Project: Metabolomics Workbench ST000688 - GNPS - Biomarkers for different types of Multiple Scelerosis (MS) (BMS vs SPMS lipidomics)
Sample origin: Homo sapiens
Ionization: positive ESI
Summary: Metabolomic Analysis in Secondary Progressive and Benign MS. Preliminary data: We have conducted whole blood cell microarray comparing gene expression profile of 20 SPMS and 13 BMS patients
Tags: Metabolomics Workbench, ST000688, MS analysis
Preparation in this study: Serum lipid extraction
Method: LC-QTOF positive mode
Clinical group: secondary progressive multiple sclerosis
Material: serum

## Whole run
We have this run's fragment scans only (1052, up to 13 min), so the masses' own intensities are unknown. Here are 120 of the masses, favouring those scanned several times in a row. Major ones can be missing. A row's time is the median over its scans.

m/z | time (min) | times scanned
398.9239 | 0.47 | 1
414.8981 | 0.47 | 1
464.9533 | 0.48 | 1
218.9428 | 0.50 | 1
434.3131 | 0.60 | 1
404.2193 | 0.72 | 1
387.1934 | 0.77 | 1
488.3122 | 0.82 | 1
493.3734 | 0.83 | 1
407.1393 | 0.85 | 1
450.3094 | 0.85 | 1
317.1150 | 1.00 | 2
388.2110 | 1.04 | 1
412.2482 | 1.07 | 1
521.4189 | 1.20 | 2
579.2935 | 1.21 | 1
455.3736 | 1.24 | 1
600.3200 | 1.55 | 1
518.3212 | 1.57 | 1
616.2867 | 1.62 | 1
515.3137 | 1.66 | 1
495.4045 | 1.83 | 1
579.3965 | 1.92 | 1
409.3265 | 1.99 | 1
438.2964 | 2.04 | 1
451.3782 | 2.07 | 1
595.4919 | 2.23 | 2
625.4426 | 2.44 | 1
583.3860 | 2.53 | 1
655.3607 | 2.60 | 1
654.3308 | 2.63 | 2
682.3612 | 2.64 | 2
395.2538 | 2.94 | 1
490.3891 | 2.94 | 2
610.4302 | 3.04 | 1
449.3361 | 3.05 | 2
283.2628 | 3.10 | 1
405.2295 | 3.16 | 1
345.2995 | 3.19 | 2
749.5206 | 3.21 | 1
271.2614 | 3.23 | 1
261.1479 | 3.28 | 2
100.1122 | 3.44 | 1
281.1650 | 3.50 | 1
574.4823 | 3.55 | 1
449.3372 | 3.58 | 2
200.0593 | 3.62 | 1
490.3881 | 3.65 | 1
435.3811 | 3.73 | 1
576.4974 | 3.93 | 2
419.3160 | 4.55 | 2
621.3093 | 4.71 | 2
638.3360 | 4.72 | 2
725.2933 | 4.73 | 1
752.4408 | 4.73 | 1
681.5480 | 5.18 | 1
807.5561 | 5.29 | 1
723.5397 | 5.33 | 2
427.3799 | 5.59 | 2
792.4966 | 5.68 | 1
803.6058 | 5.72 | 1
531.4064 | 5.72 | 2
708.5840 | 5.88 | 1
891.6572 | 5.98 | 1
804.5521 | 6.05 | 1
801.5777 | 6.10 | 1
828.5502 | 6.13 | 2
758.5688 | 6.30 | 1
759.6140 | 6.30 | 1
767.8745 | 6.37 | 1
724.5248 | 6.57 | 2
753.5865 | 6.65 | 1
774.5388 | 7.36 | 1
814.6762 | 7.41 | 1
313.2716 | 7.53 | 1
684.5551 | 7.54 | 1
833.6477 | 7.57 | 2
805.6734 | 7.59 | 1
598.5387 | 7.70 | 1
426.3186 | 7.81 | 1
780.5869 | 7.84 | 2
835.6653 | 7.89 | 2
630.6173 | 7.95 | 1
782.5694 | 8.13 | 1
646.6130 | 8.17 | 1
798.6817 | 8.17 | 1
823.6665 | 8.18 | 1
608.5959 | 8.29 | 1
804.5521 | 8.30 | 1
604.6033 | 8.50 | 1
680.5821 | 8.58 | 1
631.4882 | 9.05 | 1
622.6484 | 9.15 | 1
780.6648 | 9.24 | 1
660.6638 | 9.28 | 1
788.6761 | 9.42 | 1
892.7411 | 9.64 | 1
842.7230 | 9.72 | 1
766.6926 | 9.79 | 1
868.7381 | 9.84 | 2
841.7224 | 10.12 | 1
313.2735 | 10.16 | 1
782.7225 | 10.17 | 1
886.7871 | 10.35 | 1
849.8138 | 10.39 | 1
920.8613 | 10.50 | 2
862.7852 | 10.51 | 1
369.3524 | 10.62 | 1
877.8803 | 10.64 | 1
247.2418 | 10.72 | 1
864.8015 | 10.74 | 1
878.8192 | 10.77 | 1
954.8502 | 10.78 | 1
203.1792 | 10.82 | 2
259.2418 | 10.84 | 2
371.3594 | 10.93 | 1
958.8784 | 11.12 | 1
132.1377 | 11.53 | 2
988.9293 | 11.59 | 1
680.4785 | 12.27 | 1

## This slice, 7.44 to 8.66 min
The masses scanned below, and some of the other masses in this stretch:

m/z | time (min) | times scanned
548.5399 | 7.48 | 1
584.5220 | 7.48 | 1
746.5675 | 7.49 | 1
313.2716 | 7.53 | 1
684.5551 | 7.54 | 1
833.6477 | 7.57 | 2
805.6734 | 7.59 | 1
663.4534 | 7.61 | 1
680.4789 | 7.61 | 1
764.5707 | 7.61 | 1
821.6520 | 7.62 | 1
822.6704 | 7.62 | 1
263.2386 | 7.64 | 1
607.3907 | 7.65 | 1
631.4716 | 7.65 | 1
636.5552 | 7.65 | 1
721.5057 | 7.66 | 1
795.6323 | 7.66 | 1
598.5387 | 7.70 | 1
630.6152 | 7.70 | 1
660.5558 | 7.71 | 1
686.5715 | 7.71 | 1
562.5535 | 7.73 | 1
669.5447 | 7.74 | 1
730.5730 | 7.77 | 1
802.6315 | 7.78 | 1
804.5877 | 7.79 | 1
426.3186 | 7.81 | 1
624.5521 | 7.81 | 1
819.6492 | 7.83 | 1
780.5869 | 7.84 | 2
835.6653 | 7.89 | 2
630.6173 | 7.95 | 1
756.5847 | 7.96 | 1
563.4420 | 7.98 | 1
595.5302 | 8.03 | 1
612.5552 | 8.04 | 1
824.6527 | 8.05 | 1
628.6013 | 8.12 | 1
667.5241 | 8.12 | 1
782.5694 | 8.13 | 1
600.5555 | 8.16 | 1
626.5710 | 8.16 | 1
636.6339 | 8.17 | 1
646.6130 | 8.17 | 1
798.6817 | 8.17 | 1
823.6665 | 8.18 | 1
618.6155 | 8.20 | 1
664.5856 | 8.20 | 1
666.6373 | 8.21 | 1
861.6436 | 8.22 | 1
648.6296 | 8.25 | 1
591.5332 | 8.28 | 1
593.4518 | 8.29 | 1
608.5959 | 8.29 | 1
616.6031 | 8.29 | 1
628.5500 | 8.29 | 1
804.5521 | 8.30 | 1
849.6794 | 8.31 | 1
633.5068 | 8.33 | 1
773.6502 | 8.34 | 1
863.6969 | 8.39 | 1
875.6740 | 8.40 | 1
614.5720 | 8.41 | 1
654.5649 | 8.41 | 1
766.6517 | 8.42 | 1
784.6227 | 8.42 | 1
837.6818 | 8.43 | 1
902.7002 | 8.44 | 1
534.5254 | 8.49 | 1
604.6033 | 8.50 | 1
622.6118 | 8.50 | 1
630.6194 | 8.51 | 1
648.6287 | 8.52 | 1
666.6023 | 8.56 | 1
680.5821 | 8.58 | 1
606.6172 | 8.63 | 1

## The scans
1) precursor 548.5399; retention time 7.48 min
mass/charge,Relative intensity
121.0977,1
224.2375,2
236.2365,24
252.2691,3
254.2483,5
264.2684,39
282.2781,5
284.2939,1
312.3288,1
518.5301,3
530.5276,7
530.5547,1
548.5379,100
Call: Fragments are those of a ceramide. Mass fits Cer 36:1;O2, C36H71NO3, as [M+H-H2O]+. Sum composition; the individual chains are not resolved.
Peaks:
- 548.5379: C36H70NO2+ (precursor)
- 530.5276: C36H68NO+
- 518.5301: C35H68NO+
- 282.2781: C18H36NO+
- 264.2684: C18H34N+
- 254.2483: C16H32NO+
- 252.2691: C17H34N+
- 236.2365: C16H30N+
- 224.2375: C15H30N+

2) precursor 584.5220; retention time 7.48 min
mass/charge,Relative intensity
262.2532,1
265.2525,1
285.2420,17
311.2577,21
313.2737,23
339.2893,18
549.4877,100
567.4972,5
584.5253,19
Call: diacylglycerol; DG 32:1; C35H66O5; [M+NH4]+. Sum composition; the individual chains are not resolved.
Peaks:
- 584.5253: C35H70NO5+ (precursor)
- 567.4972: C35H67O5+
- 549.4877: C35H65O4+
- 339.2893: C21H39O3+
- 313.2737: C19H37O3+
- 311.2577: C19H35O3+
- 285.2420: C17H33O3+

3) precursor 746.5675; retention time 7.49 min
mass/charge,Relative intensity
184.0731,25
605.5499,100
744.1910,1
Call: Composition C41H81NO8P+; not identified further. Class: Glycerophospholipids.
Peaks:
- 605.5499: C39H73O4+
- 184.0731: C5H15NO4P+

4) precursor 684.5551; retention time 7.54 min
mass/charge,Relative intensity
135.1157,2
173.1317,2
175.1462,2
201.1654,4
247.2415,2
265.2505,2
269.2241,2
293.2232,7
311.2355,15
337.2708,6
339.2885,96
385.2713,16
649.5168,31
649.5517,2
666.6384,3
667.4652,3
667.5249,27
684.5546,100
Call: Level 3: DG 18:1_22:6 | C43H70O5 | [M+NH4]+.
Peaks:
- 684.5546: C43H74NO5+ (precursor)
- 667.5249: C43H71O5+
- 649.5168: C43H69O4+
- 385.2713: C25H37O3+
- 339.2885: C21H39O3+
- 337.2708: C21H37O3+
- 311.2355: C22H31O+

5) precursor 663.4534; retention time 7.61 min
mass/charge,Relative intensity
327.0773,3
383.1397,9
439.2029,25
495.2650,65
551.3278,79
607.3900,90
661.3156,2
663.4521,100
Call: Level 2: Tris(2,4-di-tert-butylphenyl)phosphate | C42H63O4P | [M+H]+ | CC(C)(C)c1ccc(OP(=O)(Oc2ccc(C(C)(C)C)cc2C(C)(C)C)Oc2ccc(C(C)(C)C)cc2C(C)(C)C)c(C(C)(C)C)c1. Belongs to Organic acids and derivatives / Organic phosphoric acids and derivatives.
Peaks:
- 663.4521: C42H64O4P+ (precursor)
- 607.3900: C38H56O4P+
- 551.3278: C34H48O4P+
- 495.2650: C30H40O4P+
- 439.2029: C26H32O4P+
- 383.1397: C22H24O4P+

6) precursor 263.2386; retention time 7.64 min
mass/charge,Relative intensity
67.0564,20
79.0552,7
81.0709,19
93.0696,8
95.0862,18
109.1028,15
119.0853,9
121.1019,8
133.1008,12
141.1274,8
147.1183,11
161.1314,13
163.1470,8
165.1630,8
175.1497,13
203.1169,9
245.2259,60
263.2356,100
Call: Composition C18H31O+; not identified further. Class: Fatty Acyls.
Peaks:
- 263.2356: C18H31O+ (precursor)
- 245.2259: C18H29+
- 165.1630: C12H21+
- 163.1470: C12H19+
- 161.1314: C12H17+
- 141.1274: C9H17O+
- 133.1008: C10H13+
- 121.1019: C9H13+
- 119.0853: C9H11+
- 95.0862: C7H11+
- 93.0696: C7H9+
- 81.0709: C6H9+
- 79.0552: C6H7+

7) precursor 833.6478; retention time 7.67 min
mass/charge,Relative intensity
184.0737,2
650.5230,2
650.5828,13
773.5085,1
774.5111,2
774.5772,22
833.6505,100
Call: Lipid SM 42:3;O2 (C47H91N2O6P, [M+Na]+); chains and positions are not fixed.
Peaks:
- 833.6505: C47H91N2NaO6P+ (precursor)
- 774.5772: C44H82NNaO6P+

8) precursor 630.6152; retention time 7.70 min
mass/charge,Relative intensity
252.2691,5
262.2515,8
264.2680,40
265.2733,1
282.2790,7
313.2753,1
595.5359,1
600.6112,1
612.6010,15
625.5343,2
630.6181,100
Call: The fragments point to ceramide: Cer 18:1;O2/24:1, C42H81NO3, [M+H-H2O]+.
Peaks:
- 630.6181: C42H80NO2+ (precursor)
- 282.2790: C18H36NO+
- 264.2680: C18H34N+
- 262.2515: C18H32N+
- 252.2691: C17H34N+

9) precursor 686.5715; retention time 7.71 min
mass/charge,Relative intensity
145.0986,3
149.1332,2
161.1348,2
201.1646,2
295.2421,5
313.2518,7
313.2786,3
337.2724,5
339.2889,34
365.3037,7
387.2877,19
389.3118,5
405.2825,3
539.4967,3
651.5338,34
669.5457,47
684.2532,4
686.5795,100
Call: [M+NH4]+ of DG 18:1_22:5, C43H72O5 (rule-based lipid annotation).
Peaks:
- 669.5457: C43H73O5+
- 651.5338: C43H71O4+
- 387.2877: C25H39O3+
- 365.3037: C23H41O3+
- 339.2889: C21H39O3+
- 337.2724: C21H37O3+
- 313.2518: C22H33O+
- 295.2421: C22H31+
- 201.1646: C15H21+
- 149.1332: C11H17+

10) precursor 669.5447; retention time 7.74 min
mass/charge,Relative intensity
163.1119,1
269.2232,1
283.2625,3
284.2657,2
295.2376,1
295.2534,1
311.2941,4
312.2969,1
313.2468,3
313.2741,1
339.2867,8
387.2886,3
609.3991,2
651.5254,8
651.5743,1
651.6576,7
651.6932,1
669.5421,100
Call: Elutes with scan 9, and together they fit one molecule, C43H72O5, as [M+NH4]+ there and [M+H]+ here. The ion is then C43H73O5+.

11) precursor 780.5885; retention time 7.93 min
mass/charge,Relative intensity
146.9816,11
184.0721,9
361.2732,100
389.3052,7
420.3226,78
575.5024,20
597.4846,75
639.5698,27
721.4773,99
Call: Composition C45H83NO7P+; not identified further. Class: Glycerophospholipids.
Peaks:
- 639.5698: C43H75O3+
- 575.5024: C37H67O4+
- 389.3052: C25H41O3+
- 361.2732: C23H37O3+
- 184.0721: C5H15NO4P+

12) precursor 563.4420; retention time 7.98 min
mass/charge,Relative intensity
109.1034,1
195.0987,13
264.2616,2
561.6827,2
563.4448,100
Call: Best ion formula, uncertain: C36H60NaO3+.
Chance of each structure for C36H60O3 [M+Na]+:
- CC(=O)CCCCCCC(=O)OC1CCC2(C)C(=CCC3C2CCC2(C)C(C(C)CCCC(C)C)CCC32)C1, p=33%
- none of these, p=67%
Peaks:
- 563.4448: C36H60NaO3+ (precursor)
- 195.0987: C9H16NaO3+

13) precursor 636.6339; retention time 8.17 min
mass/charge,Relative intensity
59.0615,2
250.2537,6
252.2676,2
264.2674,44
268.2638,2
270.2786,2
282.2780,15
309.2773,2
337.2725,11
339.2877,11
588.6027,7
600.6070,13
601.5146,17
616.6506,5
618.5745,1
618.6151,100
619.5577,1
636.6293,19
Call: A weak lead: Cer 41:1;O2, C41H81NO3, [M+H]+.
Peaks:
- 636.6293: C41H82NO3+ (precursor)
- 618.6151: C41H80NO2+
- 600.6070: C41H78NO+
- 588.6027: C40H78NO+
- 339.2877: C21H39O3+
- 337.2725: C21H37O3+
- 282.2780: C18H36NO+
- 264.2674: C18H34N+
- 250.2537: C17H32N+

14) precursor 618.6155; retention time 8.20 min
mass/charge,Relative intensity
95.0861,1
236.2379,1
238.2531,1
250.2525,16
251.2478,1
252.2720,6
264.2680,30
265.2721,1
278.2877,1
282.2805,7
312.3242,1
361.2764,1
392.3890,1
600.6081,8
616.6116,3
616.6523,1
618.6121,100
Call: Composition C41H80NO2+; not identified further. Class: Sphingolipids.
Peaks:
- 618.6121: C41H80NO2+ (precursor)
- 600.6081: C41H78NO+
- 282.2805: C18H36NO+
- 264.2680: C18H34N+
- 250.2525: C17H32N+

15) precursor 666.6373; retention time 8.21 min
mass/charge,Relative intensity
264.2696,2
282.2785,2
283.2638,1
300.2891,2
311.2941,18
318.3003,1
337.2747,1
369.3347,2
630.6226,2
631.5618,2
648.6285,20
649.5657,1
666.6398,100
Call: A weak lead: Cer 42:1;O3, C42H83NO4, [M+H]+.
Peaks:
- 666.6398: C42H84NO4+ (precursor)
- 648.6285: C42H82NO3+
- 630.6226: C42H80NO2+
- 369.3347: C23H45O3+
- 337.2747: C21H37O3+
- 318.3003: C18H40NO3+
- 311.2941: C20H39O2+
- 300.2891: C18H38NO2+
- 282.2785: C18H36NO+
- 264.2696: C18H34N+

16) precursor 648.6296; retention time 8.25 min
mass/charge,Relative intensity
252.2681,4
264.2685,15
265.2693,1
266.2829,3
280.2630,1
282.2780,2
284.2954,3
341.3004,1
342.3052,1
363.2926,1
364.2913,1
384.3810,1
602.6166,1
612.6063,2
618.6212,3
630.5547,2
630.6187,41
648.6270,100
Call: Appears at about the same time as scan 15, and together they fit one molecule, C42H83NO4, as [M+H]+ there and [M+H-H2O]+ here. Going by this scan only: Lipid: Cer 18:1;O2/24:1 (C42H81NO3, [M+H]+).
Peaks:
- 648.6270: C42H82NO3+ (precursor)
- 630.6187: C42H80NO2+
- 618.6212: C41H80NO2+
- 612.6063: C42H78NO+
- 284.2954: C18H38NO+
- 282.2780: C18H36NO+
- 266.2829: C18H36N+
- 264.2685: C18H34N+
- 252.2681: C17H34N+

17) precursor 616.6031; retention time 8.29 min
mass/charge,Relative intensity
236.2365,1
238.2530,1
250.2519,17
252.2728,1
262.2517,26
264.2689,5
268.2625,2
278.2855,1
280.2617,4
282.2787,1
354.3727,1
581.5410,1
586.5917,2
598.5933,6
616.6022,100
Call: Composition C41H78NO2+; not identified further. Class: Fatty Acyls.
Peaks:
- 616.6022: C41H78NO2+ (precursor)
- 598.5933: C41H76NO+
- 586.5917: C40H76NO+
- 282.2787: C18H36NO+
- 280.2617: C18H34NO+
- 268.2625: C17H34NO+
- 264.2689: C18H34N+
- 262.2517: C18H32N+
- 250.2519: C17H32N+
- 236.2365: C16H30N+

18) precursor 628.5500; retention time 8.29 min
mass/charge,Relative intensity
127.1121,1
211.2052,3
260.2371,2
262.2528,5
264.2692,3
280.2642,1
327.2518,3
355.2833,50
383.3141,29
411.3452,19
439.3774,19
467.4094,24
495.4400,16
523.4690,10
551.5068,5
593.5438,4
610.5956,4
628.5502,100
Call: Level 3: TG 34:0 | C37H70O6 | [M+NH4]+.
Peaks:
- 628.5502: C37H74NO6+ (precursor)
- 551.5068: C35H67O4+
- 523.4690: C33H63O4+
- 495.4400: C31H59O4+
- 467.4094: C29H55O4+
- 439.3774: C27H51O4+
- 411.3452: C25H47O4+
- 383.3141: C23H43O4+
- 355.2833: C21H39O4+
- 327.2518: C19H35O4+
- 264.2692: C18H34N+
- 262.2528: C18H32N+
- 211.2052: C14H27O+

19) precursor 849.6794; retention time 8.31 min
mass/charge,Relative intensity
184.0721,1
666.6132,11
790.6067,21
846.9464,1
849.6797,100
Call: Lipid SM 43:2;O2 (C48H95N2O6P, [M+Na]+); chains and positions are not fixed.
Peaks:
- 849.6797: C48H95N2NaO6P+ (precursor)
- 790.6067: C45H86NNaO6P+

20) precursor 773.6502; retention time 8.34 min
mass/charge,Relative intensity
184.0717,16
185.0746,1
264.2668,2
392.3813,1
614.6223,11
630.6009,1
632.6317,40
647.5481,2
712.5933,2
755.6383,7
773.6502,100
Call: Composition C44H90N2O6P+; not identified further. Class: Organic phosphoric acids and derivatives.
Peaks:
- 773.6502: C44H90N2O6P+ (precursor)
- 755.6383: C44H88N2O5P+
- 632.6317: C42H82NO2+
- 614.6223: C42H80NO+
- 264.2668: C18H34N+
- 184.0717: C5H15NO4P+

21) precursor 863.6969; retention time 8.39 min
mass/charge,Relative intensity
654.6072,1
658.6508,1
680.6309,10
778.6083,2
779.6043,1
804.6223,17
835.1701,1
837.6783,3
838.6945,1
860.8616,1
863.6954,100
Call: Lipid SM 44:2;O2 (C49H97N2O6P, [M+Na]+); chains and positions are not fixed.
Peaks:
- 863.6954: C49H97N2NaO6P+ (precursor)
- 804.6223: C46H88NNaO6P+
- 778.6083: C44H86NNaO6P+

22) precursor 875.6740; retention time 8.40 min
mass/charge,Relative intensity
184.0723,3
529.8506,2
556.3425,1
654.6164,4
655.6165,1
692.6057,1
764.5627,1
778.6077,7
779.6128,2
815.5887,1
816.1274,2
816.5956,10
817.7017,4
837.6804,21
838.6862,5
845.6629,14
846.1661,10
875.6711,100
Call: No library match. No formula scored well. Losses from the precursor: CH2O to 845.6629, C3H9N to 816.5956.

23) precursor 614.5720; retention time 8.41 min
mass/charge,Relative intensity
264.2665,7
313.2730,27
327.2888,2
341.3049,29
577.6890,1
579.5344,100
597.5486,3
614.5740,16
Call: Fragments are those of a diacylglycerol. Mass fits DG 16:0_18:0, C37H72O5, as [M+NH4]+.
Peaks:
- 614.5740: C37H76NO5+ (precursor)
- 579.5344: C37H71O4+
- 341.3049: C21H41O3+
- 313.2730: C19H37O3+
- 264.2665: C18H34N+

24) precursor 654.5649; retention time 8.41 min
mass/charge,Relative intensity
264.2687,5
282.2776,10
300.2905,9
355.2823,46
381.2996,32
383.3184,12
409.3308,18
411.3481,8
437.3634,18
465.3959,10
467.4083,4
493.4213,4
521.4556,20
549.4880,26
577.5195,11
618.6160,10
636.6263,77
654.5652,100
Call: triacylglycerol; TG 36:1; C39H72O6; [M+NH4]+.
Peaks:
- 654.5652: C39H76NO6+ (precursor)
- 577.5195: C37H69O4+
- 549.4880: C35H65O4+
- 521.4556: C33H61O4+
- 493.4213: C31H57O4+
- 467.4083: C29H55O4+
- 465.3959: C29H53O4+
- 437.3634: C27H49O4+
- 411.3481: C25H47O4+
- 409.3308: C25H45O4+
- 381.2996: C23H41O4+
- 355.2823: C21H39O4+
- 300.2905: C18H38NO2+
- 282.2776: C18H36NO+
- 264.2687: C18H34N+

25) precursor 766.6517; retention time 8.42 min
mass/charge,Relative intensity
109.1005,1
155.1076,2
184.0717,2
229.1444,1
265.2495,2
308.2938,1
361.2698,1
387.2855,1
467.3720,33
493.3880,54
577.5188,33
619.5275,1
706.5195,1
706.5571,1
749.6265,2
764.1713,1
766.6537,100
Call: Best ion formula, uncertain: C46H88NO7+.
Peaks:
- 766.6537: C46H88NO7+ (precursor)
- 749.6265: C46H85O7+
- 577.5188: C37H69O4+
- 493.3880: C30H53O5+
- 467.3720: C28H51O5+

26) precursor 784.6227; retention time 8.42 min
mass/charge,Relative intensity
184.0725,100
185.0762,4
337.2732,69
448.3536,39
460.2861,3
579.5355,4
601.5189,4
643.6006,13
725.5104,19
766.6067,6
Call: Composition C45H87NO7P+; not identified further. Class: Glycerophospholipids.
Peaks:
- 766.6067: C45H85NO6P+
- 643.6006: C43H79O3+
- 448.3536: C24H51NO4P+
- 337.2732: C21H37O3+
- 184.0725: C5H15NO4P+

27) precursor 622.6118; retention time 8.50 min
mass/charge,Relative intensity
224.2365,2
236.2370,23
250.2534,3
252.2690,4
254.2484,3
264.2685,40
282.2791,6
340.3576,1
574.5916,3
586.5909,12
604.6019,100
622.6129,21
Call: Fragments are those of a ceramide. Mass fits Cer 40:1;O2, C40H79NO3, as [M+H]+.
Peaks:
- 622.6129: C40H80NO3+ (precursor)
- 604.6019: C40H78NO2+
- 586.5909: C40H76NO+
- 282.2791: C18H36NO+
- 264.2685: C18H34N+
- 236.2370: C16H30N+

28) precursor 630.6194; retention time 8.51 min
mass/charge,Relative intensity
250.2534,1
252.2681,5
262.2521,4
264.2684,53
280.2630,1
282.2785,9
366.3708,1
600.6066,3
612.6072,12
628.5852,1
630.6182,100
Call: Composition C42H80NO2+; not identified further. Class: Sphingolipids.
Peaks:
- 630.6182: C42H80NO2+ (precursor)
- 612.6072: C42H78NO+
- 600.6066: C41H78NO+
- 282.2785: C18H36NO+
- 264.2684: C18H34N+
- 262.2521: C18H32N+
- 252.2681: C17H34N+

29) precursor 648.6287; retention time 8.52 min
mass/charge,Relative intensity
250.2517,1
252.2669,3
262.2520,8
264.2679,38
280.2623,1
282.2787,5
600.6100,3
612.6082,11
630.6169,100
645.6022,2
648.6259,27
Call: [M+H]+ of Cer 18:1;O2/24:1, C42H81NO3 (rule-based lipid annotation).
Peaks:
- 648.6259: C42H82NO3+ (precursor)
- 630.6169: C42H80NO2+
- 612.6082: C42H78NO+
- 282.2787: C18H36NO+
- 264.2679: C18H34N+
- 262.2520: C18H32N+

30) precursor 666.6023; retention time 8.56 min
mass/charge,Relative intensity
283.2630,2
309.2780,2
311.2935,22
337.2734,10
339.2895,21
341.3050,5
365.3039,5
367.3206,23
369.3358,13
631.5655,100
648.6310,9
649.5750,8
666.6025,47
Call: [M+NH4]+ of DG 38:2, C41H76O5 (rule-based lipid annotation).
Peaks:
- 666.6025: C41H80NO5+ (precursor)
- 649.5750: C41H77O5+
- 631.5655: C41H75O4+
- 369.3358: C23H45O3+
- 367.3206: C23H43O3+
- 365.3039: C23H41O3+
- 341.3050: C21H41O3+
- 339.2895: C21H39O3+
- 337.2734: C21H37O3+
- 311.2935: C20H39O2+

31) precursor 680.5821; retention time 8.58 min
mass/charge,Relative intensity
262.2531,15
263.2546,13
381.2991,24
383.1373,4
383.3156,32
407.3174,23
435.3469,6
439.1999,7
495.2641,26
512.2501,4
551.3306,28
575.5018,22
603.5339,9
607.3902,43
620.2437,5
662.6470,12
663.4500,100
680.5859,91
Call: Composition C41H78NO6+; not identified further. A better scan would help confirm this.

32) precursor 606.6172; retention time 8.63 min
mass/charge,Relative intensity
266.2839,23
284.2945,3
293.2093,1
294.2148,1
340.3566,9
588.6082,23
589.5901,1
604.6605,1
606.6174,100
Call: Composition C40H80NO2+; not identified further. Class: Sphingolipids.
Peaks:
- 606.6174: C40H80NO2+ (precursor)
- 588.6082: C40H78NO+
- 340.3566: C22H46NO+
- 284.2945: C18H38NO+
- 266.2839: C18H36N+

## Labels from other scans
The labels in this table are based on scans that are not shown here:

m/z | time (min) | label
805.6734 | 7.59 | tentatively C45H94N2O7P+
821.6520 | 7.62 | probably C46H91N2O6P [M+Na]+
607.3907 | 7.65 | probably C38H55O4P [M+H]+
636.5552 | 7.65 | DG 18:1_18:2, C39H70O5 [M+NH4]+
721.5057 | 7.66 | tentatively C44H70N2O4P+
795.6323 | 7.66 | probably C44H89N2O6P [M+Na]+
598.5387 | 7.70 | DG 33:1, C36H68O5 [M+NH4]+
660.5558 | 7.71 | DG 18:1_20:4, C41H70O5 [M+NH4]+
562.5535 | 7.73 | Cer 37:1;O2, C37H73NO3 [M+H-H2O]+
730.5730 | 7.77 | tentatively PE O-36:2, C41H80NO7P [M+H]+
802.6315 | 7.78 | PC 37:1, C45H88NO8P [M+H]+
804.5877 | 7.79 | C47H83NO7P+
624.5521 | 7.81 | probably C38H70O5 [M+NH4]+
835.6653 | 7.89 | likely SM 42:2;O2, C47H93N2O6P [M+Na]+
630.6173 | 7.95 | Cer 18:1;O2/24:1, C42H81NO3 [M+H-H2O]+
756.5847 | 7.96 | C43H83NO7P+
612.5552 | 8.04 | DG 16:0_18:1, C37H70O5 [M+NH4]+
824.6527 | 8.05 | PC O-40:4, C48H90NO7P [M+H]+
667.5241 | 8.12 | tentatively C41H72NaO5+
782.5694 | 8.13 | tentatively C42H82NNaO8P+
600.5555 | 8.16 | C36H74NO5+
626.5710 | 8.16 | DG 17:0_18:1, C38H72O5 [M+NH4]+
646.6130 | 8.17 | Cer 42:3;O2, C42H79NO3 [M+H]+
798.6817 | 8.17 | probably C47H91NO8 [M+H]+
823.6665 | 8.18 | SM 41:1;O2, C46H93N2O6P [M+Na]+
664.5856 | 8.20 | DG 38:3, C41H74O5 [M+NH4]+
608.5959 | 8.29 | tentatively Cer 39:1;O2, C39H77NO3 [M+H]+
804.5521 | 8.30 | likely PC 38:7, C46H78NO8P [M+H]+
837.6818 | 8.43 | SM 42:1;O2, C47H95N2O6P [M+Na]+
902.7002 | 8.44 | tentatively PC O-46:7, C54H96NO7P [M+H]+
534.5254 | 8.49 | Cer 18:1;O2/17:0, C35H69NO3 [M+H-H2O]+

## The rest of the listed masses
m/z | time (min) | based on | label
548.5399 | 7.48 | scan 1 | Cer 36:1;O2, C36H71NO3 [M+H-H2O]+
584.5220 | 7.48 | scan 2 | DG 32:1, C35H66O5 [M+NH4]+
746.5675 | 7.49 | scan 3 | C41H81NO8P+
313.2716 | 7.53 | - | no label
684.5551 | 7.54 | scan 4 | DG 18:1_22:6, C43H70O5 [M+NH4]+
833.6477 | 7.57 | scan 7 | SM 42:3;O2, C47H91N2O6P [M+Na]+
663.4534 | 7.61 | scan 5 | putatively Tris(2,4-di-tert-butylphenyl)phosphate, C42H63O4P [M+H]+, usually a lab contaminant
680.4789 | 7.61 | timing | probably [M+NH4]+ of the molecule that gives 663.4534 (putatively Tris(2,4-di-tert-butylphenyl)phosphate), usually a lab contaminant
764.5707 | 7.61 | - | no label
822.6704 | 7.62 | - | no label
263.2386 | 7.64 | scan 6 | C18H31O+
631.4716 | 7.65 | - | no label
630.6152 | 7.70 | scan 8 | Cer 18:1;O2/24:1, C42H81NO3 [M+H-H2O]+
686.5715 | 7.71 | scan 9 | DG 18:1_22:5, C43H72O5 [M+NH4]+
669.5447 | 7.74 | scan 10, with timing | probably [M+H]+ of the molecule that gives 686.5715 (DG 18:1_22:5)
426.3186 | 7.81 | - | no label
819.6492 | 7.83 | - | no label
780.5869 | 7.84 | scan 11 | C45H83NO7P+
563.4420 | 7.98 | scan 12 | tentatively C36H60NaO3+
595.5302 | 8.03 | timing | probably [M+H]+ of the molecule that gives 612.5552 (DG 16:0_18:1)
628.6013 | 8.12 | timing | probably [M+H-H2O]+ of the molecule that gives 646.6130 (Cer 42:3;O2)
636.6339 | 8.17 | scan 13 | tentatively Cer 41:1;O2, C41H81NO3 [M+H]+
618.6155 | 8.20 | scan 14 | C41H80NO2+
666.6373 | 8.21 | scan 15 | tentatively Cer 42:1;O3, C42H83NO4 [M+H]+
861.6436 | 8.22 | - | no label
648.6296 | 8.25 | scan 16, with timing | Cer 18:1;O2/24:1, C42H81NO3 [M+H]+, though it may just be [M+H-H2O]+ of the molecule that gives 666.6373 (tentatively Cer 42:1;O3)
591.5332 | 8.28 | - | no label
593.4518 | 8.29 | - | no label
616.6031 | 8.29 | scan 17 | C41H78NO2+
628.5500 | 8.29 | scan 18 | TG 34:0, C37H70O6 [M+NH4]+
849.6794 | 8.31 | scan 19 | SM 43:2;O2, C48H95N2O6P [M+Na]+
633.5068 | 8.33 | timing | probably [M+Na]+ of the molecule that gives 628.5500 (TG 34:0)
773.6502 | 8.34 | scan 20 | C44H90N2O6P+
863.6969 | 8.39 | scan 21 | SM 44:2;O2, C49H97N2O6P [M+Na]+
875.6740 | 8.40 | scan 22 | no label
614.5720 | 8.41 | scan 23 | DG 16:0_18:0, C37H72O5 [M+NH4]+
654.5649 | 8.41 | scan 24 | TG 36:1, C39H72O6 [M+NH4]+
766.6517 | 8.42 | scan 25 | tentatively C46H88NO7+
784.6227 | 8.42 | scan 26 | C45H87NO7P+
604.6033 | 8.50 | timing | probably [M+H-H2O]+ of the molecule that gives 622.6118 (Cer 40:1;O2)
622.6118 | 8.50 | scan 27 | Cer 40:1;O2, C40H79NO3 [M+H]+
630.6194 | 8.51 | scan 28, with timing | probably [M+H-H2O]+ of the molecule that gives 648.6287 (Cer 18:1;O2/24:1)
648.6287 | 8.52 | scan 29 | Cer 18:1;O2/24:1, C42H81NO3 [M+H]+
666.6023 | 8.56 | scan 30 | DG 38:2, C41H76O5 [M+NH4]+
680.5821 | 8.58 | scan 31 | probably C41H78NO6+
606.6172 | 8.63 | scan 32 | C40H80NO2+

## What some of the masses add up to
- At 7.61 min, 2 masses probably come from one molecule, putatively Tris(2,4-di-tert-butylphenyl)phosphate (C42H63O4P), usually a lab contaminant: 663.4534 [M+H]+ and 680.4789 [M+NH4]+.
- At 7.71 min, 2 masses probably come from one molecule, DG 18:1_22:5 (C43H72O5): 686.5715 [M+NH4]+ and 669.5447 [M+H]+.
- At 8.04 min, 2 masses probably come from one molecule, DG 16:0_18:1 (C37H70O5): 612.5552 [M+NH4]+ and 595.5302 [M+H]+.
- At 8.17 min, 2 masses probably come from one molecule, Cer 42:3;O2 (C42H79NO3): 646.6130 [M+H]+ and 628.6013 [M+H-H2O]+.
- At 8.29 min, 2 masses probably come from one molecule, TG 34:0 (C37H70O6): 628.5500 [M+NH4]+ and 633.5068 [M+Na]+.
- At 8.50 min, 2 masses probably come from one molecule, Cer 40:1;O2 (C40H79NO3): 622.6118 [M+H]+ and 604.6033 [M+H-H2O]+.
- At 8.52 min, 2 masses probably come from one molecule, Cer 18:1;O2/24:1 (C42H81NO3): 648.6287 [M+H]+ and 630.6194 [M+H-H2O]+.